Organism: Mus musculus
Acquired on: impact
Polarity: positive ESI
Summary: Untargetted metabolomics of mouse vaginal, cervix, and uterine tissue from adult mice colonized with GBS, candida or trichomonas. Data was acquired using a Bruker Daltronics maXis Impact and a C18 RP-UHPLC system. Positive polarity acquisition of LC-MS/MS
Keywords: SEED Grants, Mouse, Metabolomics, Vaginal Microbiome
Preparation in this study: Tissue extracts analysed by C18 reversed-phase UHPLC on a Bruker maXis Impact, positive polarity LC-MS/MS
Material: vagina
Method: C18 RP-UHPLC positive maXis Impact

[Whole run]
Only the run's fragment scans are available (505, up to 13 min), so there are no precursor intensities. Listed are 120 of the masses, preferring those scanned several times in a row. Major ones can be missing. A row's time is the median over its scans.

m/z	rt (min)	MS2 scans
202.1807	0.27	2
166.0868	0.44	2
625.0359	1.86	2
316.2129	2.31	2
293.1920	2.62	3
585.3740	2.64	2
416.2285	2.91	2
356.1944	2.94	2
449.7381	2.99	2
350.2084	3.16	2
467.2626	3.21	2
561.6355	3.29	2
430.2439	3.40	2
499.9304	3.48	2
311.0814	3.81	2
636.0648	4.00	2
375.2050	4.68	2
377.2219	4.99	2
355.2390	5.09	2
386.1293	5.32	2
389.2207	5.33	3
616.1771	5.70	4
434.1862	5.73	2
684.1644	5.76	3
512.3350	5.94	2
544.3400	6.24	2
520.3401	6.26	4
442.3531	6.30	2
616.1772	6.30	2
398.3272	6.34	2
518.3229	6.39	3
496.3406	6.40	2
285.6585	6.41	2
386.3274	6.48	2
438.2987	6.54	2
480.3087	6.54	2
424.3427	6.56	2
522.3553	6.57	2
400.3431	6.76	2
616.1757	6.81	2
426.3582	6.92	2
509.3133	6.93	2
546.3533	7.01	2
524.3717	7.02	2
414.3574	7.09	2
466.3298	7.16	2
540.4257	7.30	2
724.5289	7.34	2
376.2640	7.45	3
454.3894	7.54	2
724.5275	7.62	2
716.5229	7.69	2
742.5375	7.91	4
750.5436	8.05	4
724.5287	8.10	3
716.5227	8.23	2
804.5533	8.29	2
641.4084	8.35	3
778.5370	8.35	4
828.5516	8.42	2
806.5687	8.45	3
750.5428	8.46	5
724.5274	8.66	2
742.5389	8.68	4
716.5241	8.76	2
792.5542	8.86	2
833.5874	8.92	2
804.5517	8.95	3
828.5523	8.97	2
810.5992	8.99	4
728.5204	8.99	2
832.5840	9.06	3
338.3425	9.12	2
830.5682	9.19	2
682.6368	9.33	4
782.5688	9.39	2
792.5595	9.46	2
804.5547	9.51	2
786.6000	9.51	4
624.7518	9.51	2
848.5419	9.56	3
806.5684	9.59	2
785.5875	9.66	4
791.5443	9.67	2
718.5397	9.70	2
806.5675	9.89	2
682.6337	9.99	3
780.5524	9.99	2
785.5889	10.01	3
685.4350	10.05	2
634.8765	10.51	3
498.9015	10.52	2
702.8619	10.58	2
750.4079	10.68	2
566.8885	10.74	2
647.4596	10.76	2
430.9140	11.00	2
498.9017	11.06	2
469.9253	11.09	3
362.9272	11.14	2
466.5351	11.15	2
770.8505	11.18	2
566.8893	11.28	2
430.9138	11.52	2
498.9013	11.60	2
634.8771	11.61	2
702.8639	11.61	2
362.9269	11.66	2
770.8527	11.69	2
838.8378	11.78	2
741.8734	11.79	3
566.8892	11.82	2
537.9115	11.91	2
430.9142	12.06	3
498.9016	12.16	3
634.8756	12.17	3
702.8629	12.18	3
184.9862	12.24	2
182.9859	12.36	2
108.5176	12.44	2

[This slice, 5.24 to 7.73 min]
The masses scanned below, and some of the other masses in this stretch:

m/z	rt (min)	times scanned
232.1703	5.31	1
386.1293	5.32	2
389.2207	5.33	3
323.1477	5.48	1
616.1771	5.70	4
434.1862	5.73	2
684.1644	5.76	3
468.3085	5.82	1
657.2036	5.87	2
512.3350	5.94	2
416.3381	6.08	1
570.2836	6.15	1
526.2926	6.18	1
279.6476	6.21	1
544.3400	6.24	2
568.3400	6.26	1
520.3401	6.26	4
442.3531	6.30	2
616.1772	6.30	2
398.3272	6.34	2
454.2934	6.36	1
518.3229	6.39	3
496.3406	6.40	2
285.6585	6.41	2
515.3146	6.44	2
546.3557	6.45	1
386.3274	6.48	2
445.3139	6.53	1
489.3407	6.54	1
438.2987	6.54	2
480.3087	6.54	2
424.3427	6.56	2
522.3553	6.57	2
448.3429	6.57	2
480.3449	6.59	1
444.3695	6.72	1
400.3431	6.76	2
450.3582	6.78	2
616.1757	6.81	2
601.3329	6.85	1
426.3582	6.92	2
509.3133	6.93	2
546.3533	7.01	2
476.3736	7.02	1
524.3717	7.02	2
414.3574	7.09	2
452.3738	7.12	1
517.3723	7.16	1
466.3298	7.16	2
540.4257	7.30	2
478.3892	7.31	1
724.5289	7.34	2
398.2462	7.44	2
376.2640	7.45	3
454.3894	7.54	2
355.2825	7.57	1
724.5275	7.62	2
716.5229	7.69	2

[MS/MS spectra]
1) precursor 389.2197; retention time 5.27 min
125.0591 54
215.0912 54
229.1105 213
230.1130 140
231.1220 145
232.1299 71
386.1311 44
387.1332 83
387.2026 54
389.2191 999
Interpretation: Ion formula probably C23H30N2NaO2+. This scan alone may not settle the call.

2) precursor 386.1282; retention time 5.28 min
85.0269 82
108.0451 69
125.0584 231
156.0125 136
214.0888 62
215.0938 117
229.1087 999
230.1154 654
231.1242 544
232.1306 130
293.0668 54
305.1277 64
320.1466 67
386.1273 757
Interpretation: C18H20N5O3S+; most likely C18H19N5O3S as [M+H]+. No structure assigned. Confidence 0.98.
Fragment ions:
  108.0451 = C6H6NO+
  125.0584 = C5H7N3O+•
  156.0125 = C6H6NO2S+
  215.0938 = C11H11N4O+
  229.1087 = C12H13N4O+
  231.1242 = C12H15N4O+
  293.0668 = C15H9N4O3+
  386.1273 = C18H20N5O3S+ (precursor)
Ranked candidates for C18H19N5O3S [M+H]+:
  Nc1ccc(S(=O)(=O)Nc2nc3ccccc3nc2N2CCOCC2)cc1: 11%
  other: 89%

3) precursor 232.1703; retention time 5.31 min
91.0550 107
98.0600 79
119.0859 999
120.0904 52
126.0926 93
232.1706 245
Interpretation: Ion formula C15H22NO+; adduct and structure open. Confidence 1.00. Likely class: Benzene and substituted derivatives.
Fragment ions:
  91.0550 = C7H7+
  98.0600 = C5H8NO+
  119.0859 = C9H11+
  126.0926 = C7H12NO+
  232.1706 = C15H22NO+ (precursor)

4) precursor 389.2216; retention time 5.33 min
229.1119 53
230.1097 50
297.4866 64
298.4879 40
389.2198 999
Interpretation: Ion formula probably C23H30N2NaO2+. This scan alone may not settle the call.

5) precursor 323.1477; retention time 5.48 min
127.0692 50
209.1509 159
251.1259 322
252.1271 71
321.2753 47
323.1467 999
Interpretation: Ion formula probably C15H24NaO6+. This scan alone may not settle the call.

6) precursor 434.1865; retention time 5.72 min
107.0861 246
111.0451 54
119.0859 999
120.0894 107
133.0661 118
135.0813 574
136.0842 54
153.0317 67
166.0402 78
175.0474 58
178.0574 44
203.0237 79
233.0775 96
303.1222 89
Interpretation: By mass alone: 135.0813 C9H11O+, 119.0859 C9H11+, 111.0451 C6H7O2+, 107.0861 C8H11+.

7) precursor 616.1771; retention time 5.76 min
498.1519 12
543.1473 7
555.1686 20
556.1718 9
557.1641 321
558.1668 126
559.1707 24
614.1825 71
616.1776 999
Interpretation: Ion C27H25F3N7O7+; neutral C27H24F3N7O7, RDBE 18; structure open.

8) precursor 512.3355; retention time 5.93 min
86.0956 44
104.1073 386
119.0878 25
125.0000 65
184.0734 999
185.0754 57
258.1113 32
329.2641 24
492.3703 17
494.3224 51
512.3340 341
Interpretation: A weak lead: LPC 16:0;O, C24H50NO8P, [M+H]+. Confidence 0.97.
Fragment ions:
  104.1073 = C5H14NO+
  125.0000 = C2H6O4P+
  184.0734 = C5H15NO4P+
  512.3340 = C24H51NO8P+ (precursor)

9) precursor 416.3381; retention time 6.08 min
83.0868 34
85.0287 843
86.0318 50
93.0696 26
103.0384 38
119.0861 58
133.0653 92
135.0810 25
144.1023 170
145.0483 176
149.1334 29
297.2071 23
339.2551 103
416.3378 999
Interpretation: CAR 16:0;O, C23H45NO5, [M+H]+; acylcarnitine by its class-specific fragments. Only the carbons, unsaturation and extra oxygens of the chain are known.
Fragment ions:
  83.0868 = C6H11+
  85.0287 = C4H5O2+
  103.0384 = C4H7O3+
  119.0861 = C9H11+
  133.0653 = C9H9O+
  144.1023 = C7H14NO2+
  339.2551 = C20H35O4+
  416.3378 = C23H46NO5+ (precursor)

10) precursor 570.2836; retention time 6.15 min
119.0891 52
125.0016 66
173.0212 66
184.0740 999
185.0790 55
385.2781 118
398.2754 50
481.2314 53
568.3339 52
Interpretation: A weak lead: LPS 22:6, C28H44NO9P, [M+H]+. This scan alone may not settle the call. Confidence 0.57.
Fragment ions:
  173.0212 = C3H10O6P+
  184.0740 = C5H15NO4P+

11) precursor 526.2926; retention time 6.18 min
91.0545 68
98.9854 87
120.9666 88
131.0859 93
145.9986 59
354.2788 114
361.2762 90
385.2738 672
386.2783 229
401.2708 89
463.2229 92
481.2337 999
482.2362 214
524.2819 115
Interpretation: Ion formula C27H45NO7P+; adduct and structure open. This scan alone may not settle the call.

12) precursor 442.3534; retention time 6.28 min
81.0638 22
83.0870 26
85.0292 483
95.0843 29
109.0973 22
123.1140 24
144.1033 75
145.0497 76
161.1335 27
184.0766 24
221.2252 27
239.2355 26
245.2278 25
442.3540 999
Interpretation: Lipid: CAR 18:1;O (C25H47NO5, [M+H]+).
Fragment ions:
  85.0292 = C4H5O2+
  144.1033 = C7H14NO2+
  145.0497 = C6H9O4+
  161.1335 = C12H17+
  442.3540 = C25H48NO5+ (precursor)

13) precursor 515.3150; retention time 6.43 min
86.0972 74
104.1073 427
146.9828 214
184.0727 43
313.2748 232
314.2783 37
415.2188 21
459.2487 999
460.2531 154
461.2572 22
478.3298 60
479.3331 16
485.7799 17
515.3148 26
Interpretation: By mass alone: 104.1073 C5H14NO+, 86.0972 C5H12N+.

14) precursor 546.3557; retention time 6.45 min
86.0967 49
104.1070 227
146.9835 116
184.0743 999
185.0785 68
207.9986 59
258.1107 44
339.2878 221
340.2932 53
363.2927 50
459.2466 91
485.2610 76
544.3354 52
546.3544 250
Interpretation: C28H53NO7P+; most likely C28H52NO7P as [M+H]+. No structure assigned. Confidence 0.95. Likely class: Glycerophospholipids.
Fragment ions:
  86.0967 = C5H12N+
  104.1070 = C5H14NO+
  184.0743 = C5H15NO4P+
  258.1107 = C8H21NO6P+
  546.3544 = C28H53NO7P+ (precursor)

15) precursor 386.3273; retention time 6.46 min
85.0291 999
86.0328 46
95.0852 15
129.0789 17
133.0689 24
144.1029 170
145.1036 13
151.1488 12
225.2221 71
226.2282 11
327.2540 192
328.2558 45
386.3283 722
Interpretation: Fragments are those of a acylcarnitine. Mass fits CAR 15:0, C22H43NO4, as [M+H]+. Branching and the place of the chain on the backbone are not determined.
Fragment ions:
  85.0291 = C4H5O2+
  144.1029 = C7H14NO2+
  225.2221 = C15H29O+
  327.2540 = C19H35O4+ (C3H9N lost)
  386.3283 = C22H44NO4+ (precursor)

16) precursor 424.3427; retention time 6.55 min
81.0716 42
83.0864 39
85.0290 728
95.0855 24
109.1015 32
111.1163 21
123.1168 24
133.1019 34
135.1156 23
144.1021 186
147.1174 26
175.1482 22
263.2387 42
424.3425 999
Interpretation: [M+H]+ of CAR 18:2, C25H45NO4 (rule-based lipid annotation). Double-bond position and branching are not determined.
Fragment ions:
  83.0864 = C6H11+
  85.0290 = C4H5O2+
  109.1015 = C8H13+
  133.1019 = C10H13+
  144.1021 = C7H14NO2+
  263.2387 = C18H31O+
  424.3425 = C25H46NO4+ (precursor)

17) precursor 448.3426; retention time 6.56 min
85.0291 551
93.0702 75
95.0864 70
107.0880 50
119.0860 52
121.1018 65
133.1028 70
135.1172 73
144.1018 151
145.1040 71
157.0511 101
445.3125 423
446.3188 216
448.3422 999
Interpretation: Level 3: CAR 20:4 | C27H45NO4 | [M+H]+.
Fragment ions:
  85.0291 = C4H5O2+
  93.0702 = C7H9+
  95.0864 = C7H11+
  119.0860 = C9H11+
  121.1018 = C9H13+
  135.1172 = C10H15+
  144.1018 = C7H14NO2+
  157.0511 = C7H9O4+
  448.3422 = C27H46NO4+ (precursor)

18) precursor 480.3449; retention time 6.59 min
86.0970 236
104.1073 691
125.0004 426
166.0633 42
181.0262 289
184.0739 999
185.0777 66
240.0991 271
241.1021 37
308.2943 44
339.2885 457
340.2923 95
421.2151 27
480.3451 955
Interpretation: C24H51NO6P+; most likely C24H50NO6P as [M+H]+. No structure assigned. Confidence 0.97.
Fragment ions:
  86.0970 = C5H12N+
  104.1073 = C5H14NO+
  125.0004 = C2H6O4P+
  166.0633 = C5H13NO3P+
  181.0262 = C5H10O5P+
  184.0739 = C5H15NO4P+
  480.3451 = C24H51NO6P+ (precursor)

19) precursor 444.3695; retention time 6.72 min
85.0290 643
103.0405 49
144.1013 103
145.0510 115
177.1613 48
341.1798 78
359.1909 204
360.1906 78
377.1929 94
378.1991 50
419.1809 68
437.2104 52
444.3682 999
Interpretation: Fragments are those of a acylcarnitine. Mass fits CAR 18:0;O, C25H49NO5, as [M+H]+. The places of the oxygens and of any double bond are not determined.
Fragment ions:
  85.0290 = C4H5O2+
  145.0510 = C6H9O4+
  444.3682 = C25H50NO5+ (precursor)

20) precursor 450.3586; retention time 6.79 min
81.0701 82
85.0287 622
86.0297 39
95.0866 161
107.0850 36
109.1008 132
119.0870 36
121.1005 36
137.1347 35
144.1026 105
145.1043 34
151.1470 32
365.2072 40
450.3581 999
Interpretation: Ion formula C27H48NO4+; adduct and structure open. Confidence 1.00. Likely class: Fatty Acyls.
Fragment ions:
  81.0701 = C6H9+
  85.0287 = C4H5O2+
  95.0866 = C7H11+
  107.0850 = C8H11+
  109.1008 = C8H13+
  119.0870 = C9H11+
  144.1026 = C7H14NO2+
  450.3581 = C27H48NO4+ (precursor)

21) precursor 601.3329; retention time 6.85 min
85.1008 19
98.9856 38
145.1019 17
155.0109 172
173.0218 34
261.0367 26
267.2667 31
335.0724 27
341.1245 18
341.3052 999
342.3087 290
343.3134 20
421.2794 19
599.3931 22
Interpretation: Probably LPI 18:0, C27H53O12P, as [M+H]+. Confidence 0.78.
Fragment ions:
  155.0109 = C3H8O5P+
  341.3052 = C21H41O3+

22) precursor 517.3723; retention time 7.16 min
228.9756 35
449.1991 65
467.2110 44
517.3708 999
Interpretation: Ion formula probably C26H54NaO8+. This ion alone may not settle the call.

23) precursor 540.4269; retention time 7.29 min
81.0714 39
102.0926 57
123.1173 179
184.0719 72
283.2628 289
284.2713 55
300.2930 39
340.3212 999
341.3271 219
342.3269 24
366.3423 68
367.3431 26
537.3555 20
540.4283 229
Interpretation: C31H58NO6+; most likely C31H57NO6 as [M+H]+. No structure assigned. Confidence 0.81.
Fragment ions:
  102.0926 = C5H12NO+
  123.1173 = C9H15+
  283.2628 = C18H35O2+
  340.3212 = C21H42NO2+
  540.4283 = C31H58NO6+ (precursor)
Ranked candidates for C31H57NO6 [M+H]+:
  CCCCCCCCCCCCCCCC(=O)OCCN1C(C)(C)CC(OC(=O)CCC(=O)O)CC1(C)C (in silico): 23%
  other: 77%

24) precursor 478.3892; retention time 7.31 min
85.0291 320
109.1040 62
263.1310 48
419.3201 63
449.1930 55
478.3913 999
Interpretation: Ion formula probably C29H52NO4+. Confidence 0.75. Likely class: Fatty Acyls.
Fragment ions:
  85.0291 = C4H5O2+
  478.3913 = C29H52NO4+ (precursor)

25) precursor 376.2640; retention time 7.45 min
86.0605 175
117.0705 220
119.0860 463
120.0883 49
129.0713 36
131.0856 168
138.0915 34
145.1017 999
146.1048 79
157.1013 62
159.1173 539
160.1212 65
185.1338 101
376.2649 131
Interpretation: C26H34NO+; most likely C26H33NO as [M+H]+. No structure assigned. Confidence 0.88.
Fragment ions:
  86.0605 = C4H8NO+
  117.0705 = C9H9+
  119.0860 = C9H11+
  131.0856 = C10H11+
  145.1017 = C11H13+
  157.1013 = C12H13+
  159.1173 = C12H15+
  185.1338 = C14H17+
  376.2649 = C26H34NO+ (precursor)

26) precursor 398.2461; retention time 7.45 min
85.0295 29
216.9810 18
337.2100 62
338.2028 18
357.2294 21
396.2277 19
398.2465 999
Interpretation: Appears at about the same time as scan 25, and the two masses fit one molecule, C26H33NO, as [M+H]+ there and [M+Na]+ here. The ion is then C26H33NNaO+.

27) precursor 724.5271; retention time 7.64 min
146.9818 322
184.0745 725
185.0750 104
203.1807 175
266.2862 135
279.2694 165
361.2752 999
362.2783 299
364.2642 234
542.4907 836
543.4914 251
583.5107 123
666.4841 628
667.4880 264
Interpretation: Ion formula C41H75NO7P+; adduct and structure open.

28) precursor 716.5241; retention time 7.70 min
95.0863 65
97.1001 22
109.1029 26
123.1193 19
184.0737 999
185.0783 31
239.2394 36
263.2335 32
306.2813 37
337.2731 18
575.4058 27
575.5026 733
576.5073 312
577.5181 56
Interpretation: Ion formula C39H75NO8P+; adduct and structure open. Confidence 0.98. Likely class: Glycerophospholipids. This scan alone may not settle the call.
Fragment ions:
  95.0863 = C7H11+
  184.0737 = C5H15NO4P+

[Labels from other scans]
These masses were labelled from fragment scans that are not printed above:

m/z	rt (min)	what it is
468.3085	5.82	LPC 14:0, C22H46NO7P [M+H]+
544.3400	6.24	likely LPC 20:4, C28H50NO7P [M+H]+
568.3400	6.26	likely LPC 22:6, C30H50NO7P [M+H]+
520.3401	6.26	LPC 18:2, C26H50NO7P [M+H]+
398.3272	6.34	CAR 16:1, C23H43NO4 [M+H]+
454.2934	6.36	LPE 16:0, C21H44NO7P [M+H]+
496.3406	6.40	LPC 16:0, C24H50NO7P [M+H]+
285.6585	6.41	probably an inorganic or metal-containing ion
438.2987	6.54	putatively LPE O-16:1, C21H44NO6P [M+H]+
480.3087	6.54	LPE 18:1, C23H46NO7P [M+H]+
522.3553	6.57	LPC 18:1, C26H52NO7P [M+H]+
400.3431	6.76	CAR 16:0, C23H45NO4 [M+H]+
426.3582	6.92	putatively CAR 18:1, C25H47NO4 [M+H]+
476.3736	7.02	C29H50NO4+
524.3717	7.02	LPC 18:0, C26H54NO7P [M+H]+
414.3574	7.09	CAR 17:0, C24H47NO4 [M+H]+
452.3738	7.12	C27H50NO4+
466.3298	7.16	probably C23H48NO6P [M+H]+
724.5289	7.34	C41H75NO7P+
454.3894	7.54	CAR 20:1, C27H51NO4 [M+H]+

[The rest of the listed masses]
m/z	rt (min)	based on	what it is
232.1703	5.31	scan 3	C15H22NO+
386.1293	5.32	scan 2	probably C18H19N5O3S [M+H]+
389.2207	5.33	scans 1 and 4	tentatively C23H30N2NaO2+
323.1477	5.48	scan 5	tentatively C15H24NaO6+
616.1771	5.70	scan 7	C27H25F3N7O7+
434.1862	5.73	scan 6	unknown
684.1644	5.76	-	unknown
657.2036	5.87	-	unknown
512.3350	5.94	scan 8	tentatively LPC 16:0;O, C24H50NO8P [M+H]+
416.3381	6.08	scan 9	CAR 16:0;O, C23H45NO5 [M+H]+
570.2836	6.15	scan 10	tentatively LPS 22:6, C28H44NO9P [M+H]+
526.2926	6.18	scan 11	probably C27H45NO7P+
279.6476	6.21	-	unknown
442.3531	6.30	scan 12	CAR 18:1;O, C25H47NO5 [M+H]+
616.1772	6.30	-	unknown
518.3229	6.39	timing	probably [M+Na]+ of the molecule that gives 496.3406 (LPC 16:0)
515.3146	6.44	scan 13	unknown
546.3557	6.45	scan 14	probably C28H52NO7P [M+H]+
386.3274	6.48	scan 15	CAR 15:0, C22H43NO4 [M+H]+
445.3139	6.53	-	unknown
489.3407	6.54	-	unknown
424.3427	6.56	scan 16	CAR 18:2, C25H45NO4 [M+H]+
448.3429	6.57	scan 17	CAR 20:4, C27H45NO4 [M+H]+
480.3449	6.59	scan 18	probably C24H50NO6P [M+H]+
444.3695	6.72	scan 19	CAR 18:0;O, C25H49NO5 [M+H]+
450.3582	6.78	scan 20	C27H48NO4+
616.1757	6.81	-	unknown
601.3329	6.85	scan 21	likely LPI 18:0, C27H53O12P [M+H]+
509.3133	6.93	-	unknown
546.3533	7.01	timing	probably [M+Na]+ of the molecule that gives 524.3717 (LPC 18:0)
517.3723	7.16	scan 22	tentatively C26H54NaO8+
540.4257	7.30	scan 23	probably C31H57NO6 [M+H]+
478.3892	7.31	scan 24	tentatively C29H52NO4+
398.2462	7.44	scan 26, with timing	probably [M+Na]+ of the molecule that gives 376.2640 (C26H33NO)
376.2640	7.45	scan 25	probably C26H33NO [M+H]+
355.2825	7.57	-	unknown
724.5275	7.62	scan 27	probably C41H75NO7P+
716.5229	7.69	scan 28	probably C39H75NO8P+

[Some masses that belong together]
- At 6.40 min, 2 masses probably come from one molecule, LPC 16:0 (C24H50NO7P): 496.3406 [M+H]+ and 518.3229 [M+Na]+.
- At 7.02 min, 2 masses probably come from one molecule, LPC 18:0 (C26H54NO7P): 524.3717 [M+H]+ and 546.3533 [M+Na]+.
- At 7.45 min, 2 masses probably come from one molecule, C26H33NO: 376.2640 [M+H]+ and 398.2462 [M+Na]+.